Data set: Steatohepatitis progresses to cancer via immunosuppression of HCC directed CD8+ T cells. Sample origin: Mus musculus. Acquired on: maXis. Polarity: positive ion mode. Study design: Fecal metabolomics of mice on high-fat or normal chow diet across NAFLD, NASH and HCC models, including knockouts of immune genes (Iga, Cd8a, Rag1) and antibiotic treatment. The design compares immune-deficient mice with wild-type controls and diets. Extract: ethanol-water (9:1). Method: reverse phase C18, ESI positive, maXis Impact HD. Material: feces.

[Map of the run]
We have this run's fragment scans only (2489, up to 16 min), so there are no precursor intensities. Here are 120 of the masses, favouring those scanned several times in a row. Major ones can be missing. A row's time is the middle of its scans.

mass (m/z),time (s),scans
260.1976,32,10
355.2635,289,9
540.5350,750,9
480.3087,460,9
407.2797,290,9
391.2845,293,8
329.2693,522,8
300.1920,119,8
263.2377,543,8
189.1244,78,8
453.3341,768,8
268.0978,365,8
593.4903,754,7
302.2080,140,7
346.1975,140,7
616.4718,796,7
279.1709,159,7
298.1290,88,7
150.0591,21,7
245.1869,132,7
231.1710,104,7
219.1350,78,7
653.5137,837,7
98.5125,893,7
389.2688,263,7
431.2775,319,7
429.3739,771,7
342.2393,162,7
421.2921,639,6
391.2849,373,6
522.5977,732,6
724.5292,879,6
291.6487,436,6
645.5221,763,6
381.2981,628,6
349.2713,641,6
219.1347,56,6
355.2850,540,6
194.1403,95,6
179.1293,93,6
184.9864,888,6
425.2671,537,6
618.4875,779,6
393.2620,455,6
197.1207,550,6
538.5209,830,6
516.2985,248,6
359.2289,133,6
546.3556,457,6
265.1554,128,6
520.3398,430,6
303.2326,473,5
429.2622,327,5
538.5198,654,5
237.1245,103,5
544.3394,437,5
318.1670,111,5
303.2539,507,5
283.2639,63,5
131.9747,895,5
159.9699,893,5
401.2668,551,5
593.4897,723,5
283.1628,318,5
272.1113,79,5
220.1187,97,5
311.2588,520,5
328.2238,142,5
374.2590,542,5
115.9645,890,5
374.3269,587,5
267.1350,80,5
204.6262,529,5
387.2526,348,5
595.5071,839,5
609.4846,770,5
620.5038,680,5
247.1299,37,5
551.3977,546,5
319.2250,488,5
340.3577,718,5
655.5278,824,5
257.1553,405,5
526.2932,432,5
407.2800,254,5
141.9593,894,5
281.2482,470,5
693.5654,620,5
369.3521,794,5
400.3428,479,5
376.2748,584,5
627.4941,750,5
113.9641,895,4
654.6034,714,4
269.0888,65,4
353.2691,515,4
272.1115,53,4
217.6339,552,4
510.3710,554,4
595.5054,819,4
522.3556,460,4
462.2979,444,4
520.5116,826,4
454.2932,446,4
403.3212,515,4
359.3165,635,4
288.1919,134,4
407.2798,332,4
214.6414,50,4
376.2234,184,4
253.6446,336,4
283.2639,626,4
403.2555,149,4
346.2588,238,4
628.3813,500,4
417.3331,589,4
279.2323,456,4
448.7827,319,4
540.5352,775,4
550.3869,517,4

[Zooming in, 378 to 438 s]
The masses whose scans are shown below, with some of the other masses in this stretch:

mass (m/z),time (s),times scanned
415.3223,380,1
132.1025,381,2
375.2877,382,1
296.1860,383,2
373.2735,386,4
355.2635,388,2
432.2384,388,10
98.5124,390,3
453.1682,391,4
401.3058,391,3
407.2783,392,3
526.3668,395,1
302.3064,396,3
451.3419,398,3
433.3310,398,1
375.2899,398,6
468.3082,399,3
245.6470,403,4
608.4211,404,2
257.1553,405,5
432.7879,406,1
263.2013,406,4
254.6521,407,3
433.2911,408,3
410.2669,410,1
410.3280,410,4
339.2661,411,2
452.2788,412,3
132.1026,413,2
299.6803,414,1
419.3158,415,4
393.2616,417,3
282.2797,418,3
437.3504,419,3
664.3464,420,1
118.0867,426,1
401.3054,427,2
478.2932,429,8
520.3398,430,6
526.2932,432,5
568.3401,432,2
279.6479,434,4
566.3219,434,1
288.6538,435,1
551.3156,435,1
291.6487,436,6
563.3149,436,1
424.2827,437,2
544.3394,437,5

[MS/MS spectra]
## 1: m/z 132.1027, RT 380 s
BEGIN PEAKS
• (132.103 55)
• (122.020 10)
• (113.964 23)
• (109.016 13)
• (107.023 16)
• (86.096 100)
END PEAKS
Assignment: Ion C6H14NO2+, likely [M+H]+ of C6H13NO2; structure open. Confidence 0.97.
Peak formulas, by exact mass: 132.103: C6H14NO2+ (precursor); 86.096: C5H12N+ (loss of CH2O2)

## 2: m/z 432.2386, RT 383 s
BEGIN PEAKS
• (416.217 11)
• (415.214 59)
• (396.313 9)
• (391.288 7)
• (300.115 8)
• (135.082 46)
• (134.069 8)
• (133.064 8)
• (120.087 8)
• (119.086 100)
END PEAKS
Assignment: Best ion formula, uncertain: C24H34NO6+. Confidence 0.83.
Peak formulas, by exact mass: 415.214: C24H31O6+ (loss of NH3); 135.082: C9H11O+; 133.064: C9H9O+; 119.086: C9H11+

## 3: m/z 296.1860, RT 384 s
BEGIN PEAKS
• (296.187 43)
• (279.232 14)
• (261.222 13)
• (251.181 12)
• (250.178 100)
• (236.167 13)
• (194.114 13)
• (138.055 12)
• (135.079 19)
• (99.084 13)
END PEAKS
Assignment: Ion C16H26NO4+, likely [M+H]+ of C16H25NO4; structure open.

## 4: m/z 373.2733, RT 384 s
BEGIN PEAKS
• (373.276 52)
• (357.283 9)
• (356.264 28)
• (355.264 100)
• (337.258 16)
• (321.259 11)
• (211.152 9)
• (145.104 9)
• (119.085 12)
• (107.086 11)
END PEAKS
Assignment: Composition C24H37O3+; not identified further. Confidence 0.97.
Peak formulas, by exact mass: 373.276: C24H37O3+ (precursor); 355.264: C24H35O2+ (loss of H2O); 119.085: C9H11+; 107.086: C8H11+

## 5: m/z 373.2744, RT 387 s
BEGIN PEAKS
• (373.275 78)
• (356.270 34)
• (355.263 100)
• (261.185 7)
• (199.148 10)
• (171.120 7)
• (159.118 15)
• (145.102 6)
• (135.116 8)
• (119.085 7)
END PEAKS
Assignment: Composition C24H37O3+; not identified further. Confidence 0.99. Likely class: Steroids and steroid derivatives.
Peak formulas, by exact mass: 355.263: C24H35O2+ (loss of H2O); 261.185: C17H25O2+; 199.148: C15H19+; 159.118: C12H15+; 145.102: C11H13+; 135.116: C10H15+; 119.085: C9H11+

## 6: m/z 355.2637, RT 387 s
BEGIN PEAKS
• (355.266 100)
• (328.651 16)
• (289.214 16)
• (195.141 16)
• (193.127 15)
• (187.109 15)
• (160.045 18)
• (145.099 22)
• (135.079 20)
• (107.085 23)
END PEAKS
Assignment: Best ion formula, uncertain: C24H35O2+. Some main peaks are unassigned, so the spectrum may be mixed.

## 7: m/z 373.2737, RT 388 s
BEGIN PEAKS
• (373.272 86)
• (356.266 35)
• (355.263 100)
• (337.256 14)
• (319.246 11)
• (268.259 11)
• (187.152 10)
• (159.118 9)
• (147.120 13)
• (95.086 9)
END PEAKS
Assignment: Composition C24H37O3+; not identified further. Confidence 0.99. Likely class: Steroids and steroid derivatives.
Peak formulas, by exact mass: 373.272: C24H37O3+ (precursor); 355.263: C24H35O2+ (loss of H2O); 337.256: C24H33O+ (loss of 2 H2O); 159.118: C12H15+; 95.086: C7H11+

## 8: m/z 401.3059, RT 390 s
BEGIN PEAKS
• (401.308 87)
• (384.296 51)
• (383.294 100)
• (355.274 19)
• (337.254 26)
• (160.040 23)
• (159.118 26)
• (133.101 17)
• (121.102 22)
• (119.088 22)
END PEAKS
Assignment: Composition C26H41O3+; not identified further.

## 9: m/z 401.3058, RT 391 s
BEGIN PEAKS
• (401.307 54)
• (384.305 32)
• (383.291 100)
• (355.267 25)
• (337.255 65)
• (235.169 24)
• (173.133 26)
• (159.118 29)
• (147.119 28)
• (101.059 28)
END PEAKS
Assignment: Ion C26H41O3+, likely [M+H-2H2O]+ of C26H44O5; structure open.

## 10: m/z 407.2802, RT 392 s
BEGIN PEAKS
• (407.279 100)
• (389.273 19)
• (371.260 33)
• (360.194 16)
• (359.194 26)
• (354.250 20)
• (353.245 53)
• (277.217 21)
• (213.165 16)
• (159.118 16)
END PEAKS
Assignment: Composition C24H39O5+; not identified further.

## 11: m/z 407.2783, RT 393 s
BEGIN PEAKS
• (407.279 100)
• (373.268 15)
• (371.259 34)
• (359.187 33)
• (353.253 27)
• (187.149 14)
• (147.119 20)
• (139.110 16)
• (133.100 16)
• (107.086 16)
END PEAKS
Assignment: Best ion formula, uncertain: C24H39O5+. Some main peaks are unassigned, so the spectrum may be mixed.

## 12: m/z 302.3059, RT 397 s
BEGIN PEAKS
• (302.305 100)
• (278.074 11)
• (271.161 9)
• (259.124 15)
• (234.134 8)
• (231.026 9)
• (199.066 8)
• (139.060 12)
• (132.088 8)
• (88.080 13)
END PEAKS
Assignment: Best ion formula, uncertain: C18H40NO2+.

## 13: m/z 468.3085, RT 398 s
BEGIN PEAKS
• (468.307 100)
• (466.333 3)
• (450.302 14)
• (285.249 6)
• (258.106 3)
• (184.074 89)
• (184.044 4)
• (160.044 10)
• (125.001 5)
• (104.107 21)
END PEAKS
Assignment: Fragments are those of a lysophosphatidylcholine. Mass fits LPC 14:0, C22H46NO7P, as [M+H]+.
Peak formulas, by exact mass: 468.307: C22H47NO7P+ (precursor); 450.302: C22H45NO6P+ (loss of H2O); 184.074: C5H15NO4P+; 125.001: C2H6O4P+; 104.107: C5H14NO+

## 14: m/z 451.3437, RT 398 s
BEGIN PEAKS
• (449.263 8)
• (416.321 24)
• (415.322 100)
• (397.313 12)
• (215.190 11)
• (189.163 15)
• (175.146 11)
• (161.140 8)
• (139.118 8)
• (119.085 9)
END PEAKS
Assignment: Best ion formula, uncertain: C27H47O5+. Confidence 0.82.
Peak formulas, by exact mass: 415.322: C27H43O3+ (loss of 2 H2O); 397.313: C27H41O2+ (loss of 3 H2O); 189.163: C14H21+; 119.085: C9H11+

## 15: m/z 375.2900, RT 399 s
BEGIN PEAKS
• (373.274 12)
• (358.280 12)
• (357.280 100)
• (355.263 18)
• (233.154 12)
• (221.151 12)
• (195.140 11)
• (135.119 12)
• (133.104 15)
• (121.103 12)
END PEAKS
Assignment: Composition C24H39O3+; not identified further. Confidence 1.00.
Peak formulas, by exact mass: 357.280: C24H37O2+ (loss of H2O); 233.154: C15H21O2+; 195.140: C12H19O2+

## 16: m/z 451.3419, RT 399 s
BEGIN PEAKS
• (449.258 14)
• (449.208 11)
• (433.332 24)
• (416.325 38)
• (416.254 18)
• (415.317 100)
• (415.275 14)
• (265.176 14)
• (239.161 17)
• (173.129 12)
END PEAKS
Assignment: Best ion formula, uncertain: C27H47O5+.

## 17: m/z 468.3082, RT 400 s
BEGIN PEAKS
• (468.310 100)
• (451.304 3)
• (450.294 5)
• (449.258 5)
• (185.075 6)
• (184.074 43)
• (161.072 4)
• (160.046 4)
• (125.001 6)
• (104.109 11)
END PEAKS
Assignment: Lipid: LPC 14:0 (C22H46NO7P, [M+H]+).
Peak formulas, by exact mass: 468.310: C22H47NO7P+ (precursor); 184.074: C5H15NO4P+; 125.001: C2H6O4P+

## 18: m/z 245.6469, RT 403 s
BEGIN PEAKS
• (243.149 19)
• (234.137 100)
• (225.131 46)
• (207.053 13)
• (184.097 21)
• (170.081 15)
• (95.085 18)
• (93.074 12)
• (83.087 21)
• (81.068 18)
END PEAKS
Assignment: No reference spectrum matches. No formula scored well.

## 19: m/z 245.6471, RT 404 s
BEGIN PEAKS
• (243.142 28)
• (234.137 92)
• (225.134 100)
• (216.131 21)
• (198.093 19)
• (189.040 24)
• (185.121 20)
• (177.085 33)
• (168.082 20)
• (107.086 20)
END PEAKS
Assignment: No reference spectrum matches. No formula scored well.

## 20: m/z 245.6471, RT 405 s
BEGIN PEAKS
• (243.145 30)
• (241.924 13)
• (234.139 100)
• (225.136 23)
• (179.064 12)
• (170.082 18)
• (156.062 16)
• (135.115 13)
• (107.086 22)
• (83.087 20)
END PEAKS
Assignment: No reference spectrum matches. No formula scored well.

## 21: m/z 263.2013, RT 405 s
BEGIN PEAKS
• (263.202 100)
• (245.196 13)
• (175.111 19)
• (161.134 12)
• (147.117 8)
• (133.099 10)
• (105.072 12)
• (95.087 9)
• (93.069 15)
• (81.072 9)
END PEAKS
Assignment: Composition C17H27O2+; not identified further.

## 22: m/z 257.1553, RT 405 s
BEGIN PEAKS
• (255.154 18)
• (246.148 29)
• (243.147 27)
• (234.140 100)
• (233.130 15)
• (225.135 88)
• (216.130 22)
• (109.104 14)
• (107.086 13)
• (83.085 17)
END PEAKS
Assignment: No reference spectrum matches. No formula scored well. Fragments with one fitting formula: 107.086 C8H11+, 83.085 C6H11+.

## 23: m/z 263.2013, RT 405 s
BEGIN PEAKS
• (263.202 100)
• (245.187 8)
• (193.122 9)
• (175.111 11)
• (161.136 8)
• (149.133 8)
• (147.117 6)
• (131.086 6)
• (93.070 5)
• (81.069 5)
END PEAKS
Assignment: A weak lead: FA 17:4, C17H26O2, [M+H]+. Confidence 0.68.
Peak formulas, by exact mass: 263.202: C17H27O2+ (precursor); 193.122: C12H17O2+ (loss of C5H10); 175.111: C12H15O+ (loss of C5H12O); 149.133: C11H17+; 147.117: C11H15+; 131.086: C10H11+; 93.070: C7H9+; 81.069: C6H9+

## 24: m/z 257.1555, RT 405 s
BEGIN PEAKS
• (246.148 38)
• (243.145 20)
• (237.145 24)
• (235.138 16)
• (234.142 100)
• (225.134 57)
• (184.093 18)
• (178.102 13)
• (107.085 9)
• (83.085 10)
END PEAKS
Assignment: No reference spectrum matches. No formula scored well. Fragments with one fitting formula: 83.085 C6H11+.

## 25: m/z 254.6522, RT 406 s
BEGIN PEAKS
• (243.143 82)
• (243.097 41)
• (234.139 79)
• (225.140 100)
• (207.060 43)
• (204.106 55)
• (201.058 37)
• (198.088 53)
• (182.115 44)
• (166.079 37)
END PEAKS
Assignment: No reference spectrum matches. No formula scored well.

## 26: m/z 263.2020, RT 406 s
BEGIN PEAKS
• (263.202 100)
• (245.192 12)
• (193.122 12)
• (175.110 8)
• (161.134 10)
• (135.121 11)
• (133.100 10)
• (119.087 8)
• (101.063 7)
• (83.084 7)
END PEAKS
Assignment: Composition C17H27O2+; not identified further.

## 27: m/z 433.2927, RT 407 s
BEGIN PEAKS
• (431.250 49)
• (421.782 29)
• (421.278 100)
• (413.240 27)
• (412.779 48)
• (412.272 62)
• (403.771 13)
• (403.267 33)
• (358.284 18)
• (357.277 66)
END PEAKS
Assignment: Best ion formula, uncertain: C24H42NaO5+. Another ion of the same compound would help confirm this. Some main peaks are unassigned, so the spectrum may be mixed.

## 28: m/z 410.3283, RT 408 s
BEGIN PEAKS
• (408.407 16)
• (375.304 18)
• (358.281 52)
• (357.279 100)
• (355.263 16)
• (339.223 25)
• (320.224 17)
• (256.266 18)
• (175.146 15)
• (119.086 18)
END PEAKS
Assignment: Best ion formula, uncertain: C24H44NO4+. Some main peaks are unassigned, so the spectrum may be mixed.

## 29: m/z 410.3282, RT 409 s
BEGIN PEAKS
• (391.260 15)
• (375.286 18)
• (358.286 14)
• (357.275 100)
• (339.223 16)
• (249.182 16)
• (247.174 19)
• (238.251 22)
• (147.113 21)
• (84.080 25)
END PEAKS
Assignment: Best ion formula, uncertain: C24H44NO4+.

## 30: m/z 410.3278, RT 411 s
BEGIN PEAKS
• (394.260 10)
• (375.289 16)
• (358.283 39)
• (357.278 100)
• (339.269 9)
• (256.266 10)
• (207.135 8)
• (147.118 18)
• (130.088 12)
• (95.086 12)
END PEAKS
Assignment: Composition C24H44NO4+; not identified further. Confidence 0.99.
Chance of each structure for C24H40O4 [M+NH4]+: ChenoDeoxyCholic acid, CC(CCC(=O)O)C1CCC2C3C(O)CC4CC(O)CCC4(C)C3CCC12C (0.05); Deoxycholic acid, CC(CCC(=O)O)C1CCC2C3CCC4CC(O)CCC4(C)C3CC(O)C12C (0.03); Isodeoxycholic acid, CC(CCC(=O)O)C1CCC2C3C(O)CC4CCCCC4(C)C3CC(O)C12C (0.03); something else (0.89)
Peak formulas, by exact mass: 375.289: C24H39O3+ (loss of H2O + NH3); 357.278: C24H37O2+ (loss of 2 H2O + NH3); 339.269: C24H35O+; 256.266: C16H34NO+; 147.118: C11H15+; 95.086: C7H11+

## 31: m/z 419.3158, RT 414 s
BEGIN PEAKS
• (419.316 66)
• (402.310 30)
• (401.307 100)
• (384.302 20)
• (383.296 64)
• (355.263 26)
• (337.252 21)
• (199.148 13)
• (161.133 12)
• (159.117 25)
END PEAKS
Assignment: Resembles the [M+H]+ spectrum of a known compound (COC(=O)CCC(C)C1CCC2C3CC(=O)C4CC(O)CCC4(C)C3CCC12C, m/z 405.2999); the precursor differs by +CH2. 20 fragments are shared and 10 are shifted. So [M+H]+ of C26H42O4. The formula is firmer than the structure.
Peak formulas, by exact mass: 419.316: C26H43O4+ (precursor); 401.307: C26H41O3+ (loss of H2O); 383.296: C26H39O2+ (loss of 2 H2O); 355.263: C24H35O2+; 337.252: C24H33O+; 199.148: C15H19+; 161.133: C12H17+; 159.117: C12H15+

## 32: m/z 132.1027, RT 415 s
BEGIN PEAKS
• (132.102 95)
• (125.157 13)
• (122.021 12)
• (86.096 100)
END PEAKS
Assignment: Ion C6H14NO2+, likely [M+H]+ of C6H13NO2; structure open. Confidence 0.93.
Peak formulas, by exact mass: 132.102: C6H14NO2+ (precursor); 86.096: C5H12N+ (loss of CH2O2)

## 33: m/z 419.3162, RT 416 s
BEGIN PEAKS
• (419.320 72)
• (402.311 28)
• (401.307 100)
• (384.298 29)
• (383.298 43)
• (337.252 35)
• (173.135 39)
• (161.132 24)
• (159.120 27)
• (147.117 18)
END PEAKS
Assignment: Composition C26H43O4+; not identified further. Confidence 0.99.
Chance of each structure for C26H42O4 [M+H]+: CCC1C(=O)C2C3CCC(C(C)CCC(=O)O)C3(C)CCC2C2(C)CCC(O)CC12 (0.10); COC(=O)CCC(C)C1CCC2C3C(=O)C(C)C4CC(O)CCC4(C)C3CCC12C (0.03); something else (0.87)
Peak formulas, by exact mass: 419.320: C26H43O4+ (precursor); 401.307: C26H41O3+ (loss of H2O); 383.298: C26H39O2+ (loss of 2 H2O); 337.252: C24H33O+; 161.132: C12H17+; 147.117: C11H15+

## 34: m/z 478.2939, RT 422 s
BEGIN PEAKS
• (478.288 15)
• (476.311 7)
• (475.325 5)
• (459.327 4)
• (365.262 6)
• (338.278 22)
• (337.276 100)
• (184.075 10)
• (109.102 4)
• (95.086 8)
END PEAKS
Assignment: Composition C23H45NO7P+; not identified further. Confidence 0.95.
Peak formulas, by exact mass: 337.276: C21H37O3+; 184.075: C5H15NO4P+; 109.102: C8H13+; 95.086: C7H11+

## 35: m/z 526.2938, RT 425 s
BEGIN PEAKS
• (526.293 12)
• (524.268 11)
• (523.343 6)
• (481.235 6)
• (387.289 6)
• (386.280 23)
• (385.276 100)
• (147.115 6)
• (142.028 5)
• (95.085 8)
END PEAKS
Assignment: Level 3: LPE 22:6 | C27H44NO7P | [M+H]+.
Peak formulas, by exact mass: 526.293: C27H45NO7P+ (precursor); 481.235: C25H38O7P+ (loss of C2H7N); 387.289: C25H39O3+; 385.276: C25H37O3+; 95.085: C7H11+

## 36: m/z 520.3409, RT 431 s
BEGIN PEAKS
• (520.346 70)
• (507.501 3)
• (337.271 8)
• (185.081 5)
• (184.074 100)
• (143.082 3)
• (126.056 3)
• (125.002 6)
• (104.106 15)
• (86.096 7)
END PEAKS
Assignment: LPC 18:2, C26H50NO7P, [M+H]+; lysophosphatidylcholine by its class-specific fragments.
Peak formulas, by exact mass: 520.346: C26H51NO7P+ (precursor); 185.081: C9H13O4+; 184.074: C5H15NO4P+; 104.106: C5H14NO+; 86.096: C5H12N+

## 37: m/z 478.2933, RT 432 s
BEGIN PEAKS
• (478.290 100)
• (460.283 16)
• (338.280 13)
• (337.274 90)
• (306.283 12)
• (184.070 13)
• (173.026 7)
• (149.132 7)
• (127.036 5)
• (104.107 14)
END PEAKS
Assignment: Composition C23H45NO7P+; not identified further. Confidence 0.98.
Peak formulas, by exact mass: 478.290: C23H45NO7P+ (precursor); 460.283: C23H43NO6P+ (loss of H2O); 337.274: C21H37O3+; 149.132: C11H17+; 104.107: C5H14NO+

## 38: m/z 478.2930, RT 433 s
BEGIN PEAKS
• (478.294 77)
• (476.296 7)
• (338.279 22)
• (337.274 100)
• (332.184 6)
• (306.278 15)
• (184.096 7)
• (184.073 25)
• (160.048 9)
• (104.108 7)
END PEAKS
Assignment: Composition C23H45NO7P+; not identified further. Confidence 0.98. Likely class: Glycerophospholipids.
Peak formulas, by exact mass: 478.294: C23H45NO7P+ (precursor); 337.274: C21H37O3+; 332.184: C12H31NO7P+; 306.278: C20H36NO+; 184.096: C9H14NO3+; 184.073: C5H15NO4P+; 104.108: C5H14NO+

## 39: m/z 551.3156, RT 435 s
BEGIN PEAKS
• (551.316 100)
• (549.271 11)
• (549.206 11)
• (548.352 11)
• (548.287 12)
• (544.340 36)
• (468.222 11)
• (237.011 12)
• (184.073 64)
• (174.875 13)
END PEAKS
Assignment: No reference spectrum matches. No formula scored well.

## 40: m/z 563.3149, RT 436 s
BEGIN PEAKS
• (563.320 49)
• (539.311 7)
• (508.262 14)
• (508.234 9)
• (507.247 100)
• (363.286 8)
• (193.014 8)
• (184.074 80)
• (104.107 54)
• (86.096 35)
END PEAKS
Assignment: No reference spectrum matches. No formula scored well. Fragments with one fitting formula: 104.107 C5H14NO+, 86.096 C5H12N+.

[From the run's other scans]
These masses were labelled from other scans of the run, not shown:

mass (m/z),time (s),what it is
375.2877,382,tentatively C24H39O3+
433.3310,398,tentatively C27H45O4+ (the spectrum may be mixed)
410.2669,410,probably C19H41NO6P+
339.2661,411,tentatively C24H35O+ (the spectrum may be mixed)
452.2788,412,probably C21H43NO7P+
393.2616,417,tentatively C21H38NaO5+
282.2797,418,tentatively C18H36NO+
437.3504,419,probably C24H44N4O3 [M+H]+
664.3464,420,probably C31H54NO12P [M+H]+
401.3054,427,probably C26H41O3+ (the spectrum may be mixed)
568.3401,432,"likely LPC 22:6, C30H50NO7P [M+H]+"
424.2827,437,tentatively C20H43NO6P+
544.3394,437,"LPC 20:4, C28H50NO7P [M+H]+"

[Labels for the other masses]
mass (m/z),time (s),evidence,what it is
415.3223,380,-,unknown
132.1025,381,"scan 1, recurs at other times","probably C6H13NO2 [M+H]+ (perhaps background, or a peak's tail)"
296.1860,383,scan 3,probably C16H25NO4 [M+H]+
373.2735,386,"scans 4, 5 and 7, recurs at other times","C24H37O3+ (perhaps background, or a peak's tail)"
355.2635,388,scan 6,tentatively C24H35O2+ (the spectrum may be mixed)
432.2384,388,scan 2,tentatively C24H34NO6+
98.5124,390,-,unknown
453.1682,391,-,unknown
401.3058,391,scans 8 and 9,probably C26H44O5 [M+H-2H2O]+
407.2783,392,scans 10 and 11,probably C24H39O5+
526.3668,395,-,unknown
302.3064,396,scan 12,tentatively C18H40NO2+
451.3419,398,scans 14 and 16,tentatively C27H47O5+
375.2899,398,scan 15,C24H39O3+
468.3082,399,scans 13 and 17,"LPC 14:0, C22H46NO7P [M+H]+"
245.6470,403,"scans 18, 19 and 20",unknown
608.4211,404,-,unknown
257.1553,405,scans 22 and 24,unknown
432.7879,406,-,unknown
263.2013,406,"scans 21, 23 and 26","tentatively FA 17:4, C17H26O2 [M+H]+"
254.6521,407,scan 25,unknown
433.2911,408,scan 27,tentatively C24H42NaO5+ (the spectrum may be mixed)
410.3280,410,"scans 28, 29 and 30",tentatively C24H44NO4+ (the spectrum may be mixed)
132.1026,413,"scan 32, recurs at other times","probably C6H13NO2 [M+H]+ (perhaps background, or a peak's tail)"
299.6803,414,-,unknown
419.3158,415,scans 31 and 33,probably C26H42O4 [M+H]+
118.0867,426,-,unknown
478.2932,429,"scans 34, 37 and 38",C23H45NO7P+
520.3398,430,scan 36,"LPC 18:2, C26H50NO7P [M+H]+"
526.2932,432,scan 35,"LPE 22:6, C27H44NO7P [M+H]+"
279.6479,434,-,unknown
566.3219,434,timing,probably [M+Na]+ of the molecule that gives 544.3394 (LPC 20:4)
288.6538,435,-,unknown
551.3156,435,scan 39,unknown
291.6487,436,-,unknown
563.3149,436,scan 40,unknown

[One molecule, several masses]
- At 437 s, 2 masses probably come from one molecule, LPC 20:4 (C28H50NO7P): 544.3394 [M+H]+ and 566.3219 [M+Na]+.